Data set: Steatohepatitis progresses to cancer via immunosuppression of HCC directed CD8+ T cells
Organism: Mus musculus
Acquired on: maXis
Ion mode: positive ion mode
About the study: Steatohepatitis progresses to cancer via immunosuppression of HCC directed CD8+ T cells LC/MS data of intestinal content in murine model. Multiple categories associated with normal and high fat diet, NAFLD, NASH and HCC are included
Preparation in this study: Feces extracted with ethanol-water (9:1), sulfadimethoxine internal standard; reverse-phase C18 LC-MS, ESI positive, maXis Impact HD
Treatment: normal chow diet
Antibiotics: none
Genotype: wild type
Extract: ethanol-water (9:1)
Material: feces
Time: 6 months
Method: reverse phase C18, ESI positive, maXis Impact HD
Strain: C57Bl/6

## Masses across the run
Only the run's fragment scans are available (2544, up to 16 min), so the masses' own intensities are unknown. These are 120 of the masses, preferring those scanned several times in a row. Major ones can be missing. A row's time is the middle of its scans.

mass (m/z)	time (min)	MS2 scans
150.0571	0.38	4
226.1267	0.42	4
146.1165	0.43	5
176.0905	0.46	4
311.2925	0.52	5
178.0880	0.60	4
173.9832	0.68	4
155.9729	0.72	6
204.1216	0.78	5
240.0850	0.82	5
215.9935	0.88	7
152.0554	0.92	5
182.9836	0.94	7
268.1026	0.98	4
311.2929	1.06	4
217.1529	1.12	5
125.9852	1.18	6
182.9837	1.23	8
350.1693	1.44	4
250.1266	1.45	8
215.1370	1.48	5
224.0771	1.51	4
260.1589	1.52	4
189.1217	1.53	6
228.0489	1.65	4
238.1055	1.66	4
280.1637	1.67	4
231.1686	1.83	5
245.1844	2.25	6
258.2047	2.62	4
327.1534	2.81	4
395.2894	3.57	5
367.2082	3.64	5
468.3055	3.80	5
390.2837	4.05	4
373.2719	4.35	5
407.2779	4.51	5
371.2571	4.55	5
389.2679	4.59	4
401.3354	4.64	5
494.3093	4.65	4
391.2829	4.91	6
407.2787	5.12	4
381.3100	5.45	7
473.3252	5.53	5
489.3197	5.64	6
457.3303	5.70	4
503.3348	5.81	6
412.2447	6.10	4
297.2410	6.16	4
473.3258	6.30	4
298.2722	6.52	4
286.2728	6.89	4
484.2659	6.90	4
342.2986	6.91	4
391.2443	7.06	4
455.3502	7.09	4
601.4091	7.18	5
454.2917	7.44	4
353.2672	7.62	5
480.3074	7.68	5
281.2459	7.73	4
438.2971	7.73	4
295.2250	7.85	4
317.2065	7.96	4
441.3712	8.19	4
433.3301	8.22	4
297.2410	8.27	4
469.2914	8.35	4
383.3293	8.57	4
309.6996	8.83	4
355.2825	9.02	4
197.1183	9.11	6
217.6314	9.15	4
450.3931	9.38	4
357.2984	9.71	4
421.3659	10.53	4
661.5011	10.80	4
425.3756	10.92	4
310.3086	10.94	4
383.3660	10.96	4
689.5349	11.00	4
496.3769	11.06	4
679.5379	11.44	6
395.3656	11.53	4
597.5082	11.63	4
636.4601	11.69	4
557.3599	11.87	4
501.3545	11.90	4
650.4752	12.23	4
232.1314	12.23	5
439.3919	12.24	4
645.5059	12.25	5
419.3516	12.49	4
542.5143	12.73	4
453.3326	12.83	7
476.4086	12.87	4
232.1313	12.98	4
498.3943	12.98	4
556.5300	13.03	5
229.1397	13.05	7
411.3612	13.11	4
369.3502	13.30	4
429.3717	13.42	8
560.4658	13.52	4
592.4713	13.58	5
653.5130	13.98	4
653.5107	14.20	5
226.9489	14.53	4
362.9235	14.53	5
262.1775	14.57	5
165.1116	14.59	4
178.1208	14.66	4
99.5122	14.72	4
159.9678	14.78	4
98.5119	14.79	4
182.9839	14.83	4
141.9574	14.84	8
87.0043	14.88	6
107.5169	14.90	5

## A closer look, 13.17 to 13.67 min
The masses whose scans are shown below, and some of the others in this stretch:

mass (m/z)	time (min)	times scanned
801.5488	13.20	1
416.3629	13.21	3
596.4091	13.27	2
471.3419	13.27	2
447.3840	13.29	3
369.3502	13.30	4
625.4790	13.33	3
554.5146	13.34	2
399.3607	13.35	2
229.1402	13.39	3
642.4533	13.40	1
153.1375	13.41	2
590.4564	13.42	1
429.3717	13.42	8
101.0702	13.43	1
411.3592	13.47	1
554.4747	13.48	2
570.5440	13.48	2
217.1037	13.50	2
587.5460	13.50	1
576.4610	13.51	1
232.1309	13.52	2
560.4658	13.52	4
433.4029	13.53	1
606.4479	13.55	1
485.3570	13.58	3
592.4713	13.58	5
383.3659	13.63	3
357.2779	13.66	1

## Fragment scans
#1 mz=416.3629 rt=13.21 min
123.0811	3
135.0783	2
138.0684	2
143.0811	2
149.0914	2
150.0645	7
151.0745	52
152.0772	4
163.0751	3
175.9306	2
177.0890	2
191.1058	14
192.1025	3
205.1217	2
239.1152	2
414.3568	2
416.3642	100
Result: Ranked ion formulas (unconfirmed): C24H51NO2P+, score 0.10.

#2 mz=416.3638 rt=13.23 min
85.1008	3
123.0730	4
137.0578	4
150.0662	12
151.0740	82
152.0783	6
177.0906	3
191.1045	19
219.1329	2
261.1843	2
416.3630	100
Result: Ranked ion formulas (unconfirmed): C24H51NO2P+, score 0.09.

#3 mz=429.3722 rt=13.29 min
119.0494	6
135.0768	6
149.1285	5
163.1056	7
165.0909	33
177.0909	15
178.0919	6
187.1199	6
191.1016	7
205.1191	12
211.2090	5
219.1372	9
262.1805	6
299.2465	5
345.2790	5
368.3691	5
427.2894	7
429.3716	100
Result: Ion formula probably C29H49O2+.

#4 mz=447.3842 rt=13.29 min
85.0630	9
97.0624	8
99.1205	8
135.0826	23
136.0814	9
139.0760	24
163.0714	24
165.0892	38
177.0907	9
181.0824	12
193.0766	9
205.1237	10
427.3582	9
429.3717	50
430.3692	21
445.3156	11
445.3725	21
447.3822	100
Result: Composition C29H51O3+; not identified further. A better scan would help confirm this.

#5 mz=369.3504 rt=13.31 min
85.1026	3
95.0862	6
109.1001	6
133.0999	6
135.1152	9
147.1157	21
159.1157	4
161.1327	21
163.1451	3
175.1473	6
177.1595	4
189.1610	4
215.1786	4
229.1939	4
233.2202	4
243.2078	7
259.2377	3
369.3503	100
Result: Composition C27H45+; not identified further.
Fragment ions:
109.1001: C8H13+
133.0999: C10H13+
135.1152: C10H15+
147.1157: C11H15+
159.1157: C12H15+
175.1473: C13H19+ (loss of C14H26)
215.1786: C16H23+ (loss of C11H22)
229.1939: C17H25+ (loss of C10H20)
243.2078: C18H27+ (loss of C9H18)
369.3503: C27H45+ (precursor)

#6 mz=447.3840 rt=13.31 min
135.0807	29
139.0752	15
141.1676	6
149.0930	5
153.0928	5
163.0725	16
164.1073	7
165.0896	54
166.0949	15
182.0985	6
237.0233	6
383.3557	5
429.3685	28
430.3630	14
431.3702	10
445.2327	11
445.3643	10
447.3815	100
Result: Ion formula probably C29H51O3+.
Fragment ions:
135.0807: C9H11O+
139.0752: C8H11O2+
165.0896: C10H13O2+
429.3685: C29H49O2+ (loss of H2O)
447.3815: C29H51O3+ (precursor)
Candidates for C29H50O3 [M+H]+, with the chance of each:
Tocopherylquinone, CC1=C(C)C(=O)C(CCC(C)(O)CCCC(C)CCCC(C)CCCC(C)C)=C(C)C1=O 0.25
Cc1c(O)c(C)c2c(c1CO)OC(C)(CCCC(C)CCCC(C)CCCC(C)C)CC2 0.13
Cc1c(C)c2c(c(C)c1O)CCC(C)(CCCC(C)CC(O)CC(C)CCCC(C)C)O2 0.06
13-hydroxy-alpha-tocopherol, Cc1c(C)c2c(c(C)c1O)CCC(C)(CCCC(C)CCCC(C)CCCC(C)CO)O2 0.04
Cc1c(C)c2c(c(C)c1OO)CCC(C)(CCCC(C)CCCC(C)CCCC(C)C)O2 0.04
other 0.48

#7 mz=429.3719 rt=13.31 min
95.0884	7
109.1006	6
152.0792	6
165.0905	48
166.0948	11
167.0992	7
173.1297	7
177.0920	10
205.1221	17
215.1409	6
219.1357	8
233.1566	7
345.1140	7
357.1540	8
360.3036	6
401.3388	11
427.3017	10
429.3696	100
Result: Composition C29H49O2+; not identified further.

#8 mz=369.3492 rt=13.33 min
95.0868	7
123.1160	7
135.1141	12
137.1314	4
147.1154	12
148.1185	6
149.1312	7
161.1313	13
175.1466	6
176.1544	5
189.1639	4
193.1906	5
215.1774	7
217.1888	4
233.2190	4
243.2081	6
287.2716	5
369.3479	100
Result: Composition C27H45+; not identified further. Class: Steroids and steroid derivatives.
Fragment ions:
123.1160: C9H15+
137.1314: C10H17+
147.1154: C11H15+
149.1312: C11H17+
161.1313: C12H17+
175.1466: C13H19+ (loss of C14H26)
176.1544: C13H20+•
189.1639: C14H21+ (loss of C13H24)
215.1774: C16H23+ (loss of C11H22)
243.2081: C18H27+ (loss of C9H18)
287.2716: C21H35+ (loss of C6H10)
369.3479: C27H45+ (precursor)

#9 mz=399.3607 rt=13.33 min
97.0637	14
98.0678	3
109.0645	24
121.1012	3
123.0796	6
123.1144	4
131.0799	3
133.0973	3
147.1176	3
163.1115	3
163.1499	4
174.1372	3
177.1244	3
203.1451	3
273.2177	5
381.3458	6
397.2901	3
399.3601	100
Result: Composition C28H47O+; not identified further.
Fragment ions:
97.0637: C6H9O+
109.0645: C7H9O+
121.1012: C9H13+
123.0796: C8H11O+
163.1115: C11H15O+
273.2177: C19H29O+ (loss of C9H18)
399.3601: C28H47O+ (precursor)
Candidates for C28H46O [M+H]+, with the chance of each:
CCC(C)CCCC(C)C1CCC2C3CCC4=CC(=O)CCC4(C)C3CCC12C 0.21
campest-4-en-3-one, CC(C)C(C)CCC(C)C1CCC2C3CCC4=CC(=O)CCC4(C)C3CCC12C 0.08
CCC(CCCC(C)C)C1CCC2C3CCC4=CC(=O)CCC4(C)C3CCC12C 0.04
other 0.67

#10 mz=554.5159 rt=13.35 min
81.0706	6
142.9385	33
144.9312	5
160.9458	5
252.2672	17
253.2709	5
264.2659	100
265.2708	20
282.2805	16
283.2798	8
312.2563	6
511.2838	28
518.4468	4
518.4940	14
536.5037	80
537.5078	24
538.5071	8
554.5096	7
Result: Tentatively the lipid Cer 34:1;O3 (C34H67NO4, [M+H]+). A better scan would help confirm this.
Fragment ions:
252.2672: C17H34N+
264.2659: C18H34N+
536.5037: C34H66NO3+ (loss of H2O)
554.5096: C34H68NO4+ (precursor)

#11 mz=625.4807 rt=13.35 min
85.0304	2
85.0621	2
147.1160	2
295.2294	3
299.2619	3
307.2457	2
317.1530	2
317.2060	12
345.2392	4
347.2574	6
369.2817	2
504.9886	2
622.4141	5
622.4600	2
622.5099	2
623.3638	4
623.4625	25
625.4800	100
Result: Low-mass fragments fit 147.1160 C11H15+.

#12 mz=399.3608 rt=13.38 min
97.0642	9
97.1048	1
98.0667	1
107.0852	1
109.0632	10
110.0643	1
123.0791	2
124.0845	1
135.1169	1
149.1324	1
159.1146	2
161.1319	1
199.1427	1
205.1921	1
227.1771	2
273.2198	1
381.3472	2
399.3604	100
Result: Likely formula C28H46O ([M+H]+, ion C28H47O+).
Fragment ions:
97.0642: C6H9O+
107.0852: C8H11+
109.0632: C7H9O+
123.0791: C8H11O+
135.1169: C10H15+
149.1324: C11H17+
159.1146: C12H15+
161.1319: C12H17+
205.1921: C15H25+ (loss of C13H22O)
227.1771: C17H23+ (loss of C11H24O)
273.2198: C19H29O+ (loss of C9H18)
381.3472: C28H45+ (loss of H2O)
399.3604: C28H47O+ (precursor)
Candidates for C28H46O [M+H]+, with the chance of each:
campest-4-en-3-one, CC(C)C(C)CCC(C)C1CCC2C3CCC4=CC(=O)CCC4(C)C3CCC12C 0.48
CCC(C)CCCC(C)C1CCC2C3CCC4=CC(=O)CCC4(C)C3CCC12C 0.10
CCC(CCCC1CCC2C3CCC4=CC(=O)CCC4(C)C3CCC12C)C(C)C 0.04
CC(C)CCCC(C)C1CCC2C3C(C)CC4=CC(=O)CCC4(C)C3CCC12C 0.04
CC(C)CCCC(C)C1CCC2C3CC(C)C4=CC(=O)CCC4(C)C3CCC12C 0.04
other 0.30

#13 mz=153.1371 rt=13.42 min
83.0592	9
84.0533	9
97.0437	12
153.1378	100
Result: Ion formula probably C9H17N2+. A better scan would help confirm this.

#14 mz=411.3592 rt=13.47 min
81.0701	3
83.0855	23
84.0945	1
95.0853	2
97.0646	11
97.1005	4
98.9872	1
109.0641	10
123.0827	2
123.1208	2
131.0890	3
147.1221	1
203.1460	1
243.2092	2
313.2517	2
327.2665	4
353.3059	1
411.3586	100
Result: Likely formula C29H46O ([M+H]+, ion C29H47O+).
Fragment ions:
81.0701: C6H9+
83.0855: C6H11+
95.0853: C7H11+
97.0646: C6H9O+
97.1005: C7H13+
109.0641: C7H9O+
243.2092: C18H27+ (loss of C11H20O)
313.2517: C22H33O+ (loss of C7H14)
327.2665: C23H35O+ (loss of C6H12)
411.3586: C29H47O+ (precursor)
Candidates for C29H46O [M+H]+, with the chance of each:
Stigmasta-4,22-dien-3-one, CCC(C=CC(C)C1CCC2C3CCC4=CC(=O)CCC4(C)C3CCC12C)C(C)C 0.49
C=C(C)C(C)(C)CCC(C)C1CCC2C3CCC4=CC(=O)CCC4(C)C3CCC12C 0.04
CCC(=CCC(C)C)C(C)C1CCC2C3CCC4=CC(=O)CCC4(C)C3CCC12C 0.04
other 0.43

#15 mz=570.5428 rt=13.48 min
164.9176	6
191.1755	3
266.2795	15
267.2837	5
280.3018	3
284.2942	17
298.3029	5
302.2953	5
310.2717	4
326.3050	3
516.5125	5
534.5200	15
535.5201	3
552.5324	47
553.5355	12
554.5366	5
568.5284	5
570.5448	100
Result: [M+H]+ of Cer 35:0;O3, C35H71NO4.
Fragment ions:
284.2942: C18H38NO+
302.2953: C22H38+•
310.2717: C19H36NO2+
326.3050: C20H40NO2+
516.5125: C35H66NO+ (loss of 3 H2O)
534.5200: C35H68NO2+ (loss of 2 H2O)
552.5324: C35H70NO3+ (loss of H2O)
570.5448: C35H72NO4+ (precursor)

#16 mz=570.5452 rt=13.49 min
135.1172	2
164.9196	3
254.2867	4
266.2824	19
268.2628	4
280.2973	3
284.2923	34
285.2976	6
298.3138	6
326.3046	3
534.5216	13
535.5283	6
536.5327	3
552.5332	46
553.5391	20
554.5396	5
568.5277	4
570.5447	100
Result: Tentatively the lipid Cer 35:0;O3 (C35H71NO4, [M+H]+).
Fragment ions:
266.2824: C18H36N+
268.2628: C17H34NO+
280.2973: C19H38N+
284.2923: C18H38NO+
326.3046: C20H40NO2+
534.5216: C35H68NO2+ (loss of 2 H2O)
552.5332: C35H70NO3+ (loss of H2O)
570.5447: C35H72NO4+ (precursor)

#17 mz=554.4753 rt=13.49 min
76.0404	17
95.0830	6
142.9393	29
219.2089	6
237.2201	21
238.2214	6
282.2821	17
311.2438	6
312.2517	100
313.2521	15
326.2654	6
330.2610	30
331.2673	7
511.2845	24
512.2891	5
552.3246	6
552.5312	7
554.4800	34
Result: Likely formula C33H63NO5 ([M+H]+, ion C33H64NO5+).
Fragment ions:
219.2089: C16H27+
237.2201: C16H29O+
312.2517: C18H34NO3+
326.2654: C19H36NO3+
330.2610: C18H36NO4+
554.4800: C33H64NO5+ (precursor)
Candidates for C33H63NO5 [M+H]+, with the chance of each:
Topostin B-553, CCCCCCCCCCCCCC(CC(=O)NCC(=O)O)OC(=O)CCCCCCCCCCCC(C)C 0.21
2-(9-tetradecanoyloxyheptadecanoylamino)acetic acid, CCCCCCCCCCCCCC(=O)OC(CCCCCCCC)CCCCCCCC(=O)NCC(=O)O 0.06
2-(9-decanoyloxyhenicosanoylamino)acetic acid, CCCCCCCCCCCCC(CCCCCCCC(=O)NCC(=O)O)OC(=O)CCCCCCCCC 0.05
2-(7-octadecanoyloxytridecanoylamino)acetic acid, CCCCCCCCCCCCCCCCCC(=O)OC(CCCCCC)CCCCCC(=O)NCC(=O)O 0.05
2-(9-undecanoyloxyicosanoylamino)acetic acid, CCCCCCCCCCCC(CCCCCCCC(=O)NCC(=O)O)OC(=O)CCCCCCCCCC 0.04
other 0.59

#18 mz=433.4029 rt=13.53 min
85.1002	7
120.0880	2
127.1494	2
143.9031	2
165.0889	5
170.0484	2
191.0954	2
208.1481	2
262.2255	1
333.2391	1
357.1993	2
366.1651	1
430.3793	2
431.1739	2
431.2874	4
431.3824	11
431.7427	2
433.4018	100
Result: Low-mass fragments fit 85.1002 C6H13+. Ranked ion formulas (unconfirmed): C29H53O2+, score 0.38.

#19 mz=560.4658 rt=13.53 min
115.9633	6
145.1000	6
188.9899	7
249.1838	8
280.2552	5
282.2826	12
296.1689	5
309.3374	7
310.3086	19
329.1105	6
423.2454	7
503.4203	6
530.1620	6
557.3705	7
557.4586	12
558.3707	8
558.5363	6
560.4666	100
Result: Low-mass fragments fit 145.1000 C11H13+.

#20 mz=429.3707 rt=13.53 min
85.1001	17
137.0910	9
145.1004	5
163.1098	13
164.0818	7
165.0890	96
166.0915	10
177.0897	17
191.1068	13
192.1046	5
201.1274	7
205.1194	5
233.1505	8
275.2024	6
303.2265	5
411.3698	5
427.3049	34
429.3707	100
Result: Likely formula C29H48O2 ([M+H]+, ion C29H49O2+).
Fragment ions:
85.1001: C6H13+
145.1004: C11H13+
163.1098: C11H15O+
165.0890: C10H13O2+
177.0897: C11H13O2+
191.1068: C12H15O2+
201.1274: C14H17O+
205.1194: C13H17O2+
233.1505: C15H21O2+ (loss of C14H28)
429.3707: C29H49O2+ (precursor)
Candidates for C29H48O2 [M+H]+, with the chance of each:
Cc1c(C)c2c(c(C)c1O)CCC(C)(C=CCC(C)CCCC(C)CCCC(C)C)O2 0.25
Cc1c(C)c2c(c(C)c1O)CCC(C)(CCCC(C)CCCC(C)CCC1CC1C)O2 0.04
C=C(C)C(CCC(C)CCCC(C)C)CCC1(C)CCc2c(C)c(O)c(C)c(C)c2O1 0.03
other 0.68

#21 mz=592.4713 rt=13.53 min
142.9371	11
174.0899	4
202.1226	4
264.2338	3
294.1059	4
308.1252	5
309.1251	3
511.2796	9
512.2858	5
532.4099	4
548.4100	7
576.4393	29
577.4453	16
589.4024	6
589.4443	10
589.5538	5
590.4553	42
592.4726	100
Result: Ranked ion formulas (unconfirmed): C39H62NO3+, score 0.31.

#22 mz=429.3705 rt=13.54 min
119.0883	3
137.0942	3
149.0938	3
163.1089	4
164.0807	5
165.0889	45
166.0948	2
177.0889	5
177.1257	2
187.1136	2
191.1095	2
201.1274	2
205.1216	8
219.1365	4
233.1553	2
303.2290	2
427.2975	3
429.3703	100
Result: Likely formula C29H48O2 ([M+H]+, ion C29H49O2+).
Fragment ions:
137.0942: C9H13O+
165.0889: C10H13O2+
177.0889: C11H13O2+
177.1257: C12H17O+
201.1274: C14H17O+
205.1216: C13H17O2+
219.1365: C14H19O2+
429.3703: C29H49O2+ (precursor)

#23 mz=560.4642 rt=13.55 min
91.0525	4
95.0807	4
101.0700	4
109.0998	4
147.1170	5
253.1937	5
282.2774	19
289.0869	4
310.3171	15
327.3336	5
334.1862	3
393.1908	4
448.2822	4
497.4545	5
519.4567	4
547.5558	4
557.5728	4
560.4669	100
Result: Low-mass fragments fit 147.1170 C11H15+, 101.0700 C4H9N2O+.

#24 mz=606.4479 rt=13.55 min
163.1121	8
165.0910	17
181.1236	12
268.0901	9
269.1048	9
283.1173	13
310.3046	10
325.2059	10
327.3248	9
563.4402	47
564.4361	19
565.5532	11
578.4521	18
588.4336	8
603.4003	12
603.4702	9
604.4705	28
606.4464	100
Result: Losses from the precursor: H2O to 588.4336, CO to 578.4521, C2H2O to 564.4361, HNCO to 563.4402. Low-mass fragments fit 165.0910 C10H13O2+.

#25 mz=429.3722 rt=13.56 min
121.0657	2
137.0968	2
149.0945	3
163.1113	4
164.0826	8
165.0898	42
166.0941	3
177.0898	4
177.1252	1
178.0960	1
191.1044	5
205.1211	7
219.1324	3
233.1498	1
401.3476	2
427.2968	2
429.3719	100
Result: Likely formula C29H48O2 ([M+H]+, ion C29H49O2+).
Fragment ions:
149.0945: C10H13O+
163.1113: C11H15O+
164.0826: C10H12O2+•
165.0898: C10H13O2+
177.0898: C11H13O2+
191.1044: C12H15O2+
205.1211: C13H17O2+
429.3719: C29H49O2+ (precursor)

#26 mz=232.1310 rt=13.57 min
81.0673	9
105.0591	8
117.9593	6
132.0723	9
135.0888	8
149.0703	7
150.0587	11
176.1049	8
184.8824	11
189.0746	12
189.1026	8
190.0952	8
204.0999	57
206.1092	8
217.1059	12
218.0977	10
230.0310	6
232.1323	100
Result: Ion formula probably C14H18NO2+. The call may need more than this one scan.

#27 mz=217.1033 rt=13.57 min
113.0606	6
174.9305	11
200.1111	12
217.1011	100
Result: Likely inorganic or metal-containing ion. A better scan would help confirm this.

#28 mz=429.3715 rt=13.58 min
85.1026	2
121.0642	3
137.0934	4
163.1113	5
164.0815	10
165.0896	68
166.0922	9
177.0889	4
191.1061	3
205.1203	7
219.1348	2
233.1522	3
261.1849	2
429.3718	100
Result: Likely formula C29H48O2 ([M+H]+, ion C29H49O2+).
Fragment ions:
163.1113: C11H15O+
164.0815: C10H12O2+•
165.0896: C10H13O2+
177.0889: C11H13O2+
191.1061: C12H15O2+
205.1203: C13H17O2+
429.3718: C29H49O2+ (precursor)

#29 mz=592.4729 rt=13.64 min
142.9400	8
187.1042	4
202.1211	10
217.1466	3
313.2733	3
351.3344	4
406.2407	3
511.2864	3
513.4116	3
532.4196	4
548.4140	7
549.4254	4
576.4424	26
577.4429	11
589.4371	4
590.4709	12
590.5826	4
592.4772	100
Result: Not annotated.

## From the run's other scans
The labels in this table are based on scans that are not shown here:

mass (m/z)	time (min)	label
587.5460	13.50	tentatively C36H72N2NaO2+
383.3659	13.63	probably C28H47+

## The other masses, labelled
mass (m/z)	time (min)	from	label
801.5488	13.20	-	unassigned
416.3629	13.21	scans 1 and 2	unassigned
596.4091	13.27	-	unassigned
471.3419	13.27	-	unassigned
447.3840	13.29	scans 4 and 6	probably C29H51O3+
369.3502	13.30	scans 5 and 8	C27H45+
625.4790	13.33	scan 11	unassigned
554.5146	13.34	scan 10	tentatively Cer 34:1;O3, C34H67NO4 [M+H]+
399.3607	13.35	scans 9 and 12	probably C28H46O [M+H]+
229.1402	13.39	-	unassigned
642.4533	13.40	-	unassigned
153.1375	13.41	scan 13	tentatively C9H17N2+
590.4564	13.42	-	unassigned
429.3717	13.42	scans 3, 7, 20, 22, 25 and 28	probably C29H48O2 [M+H]+
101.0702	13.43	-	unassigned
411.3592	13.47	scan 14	probably C29H46O [M+H]+
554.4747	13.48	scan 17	probably C33H63NO5 [M+H]+
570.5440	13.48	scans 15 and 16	Cer 35:0;O3, C35H71NO4 [M+H]+
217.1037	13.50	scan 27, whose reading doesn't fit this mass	unassigned
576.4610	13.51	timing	probably [M+Na]+ of the molecule that gives 554.4747 (C33H63NO5)
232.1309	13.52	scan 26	tentatively C14H18NO2+
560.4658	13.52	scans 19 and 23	unassigned
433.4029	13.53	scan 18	unassigned
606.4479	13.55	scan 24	unassigned
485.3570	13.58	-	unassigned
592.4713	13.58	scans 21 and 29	unassigned
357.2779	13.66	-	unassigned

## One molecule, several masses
- At 13.48 min, 2 masses probably come from one molecule, C33H63NO5: 554.4747 [M+H]+ and 576.4610 [M+Na]+.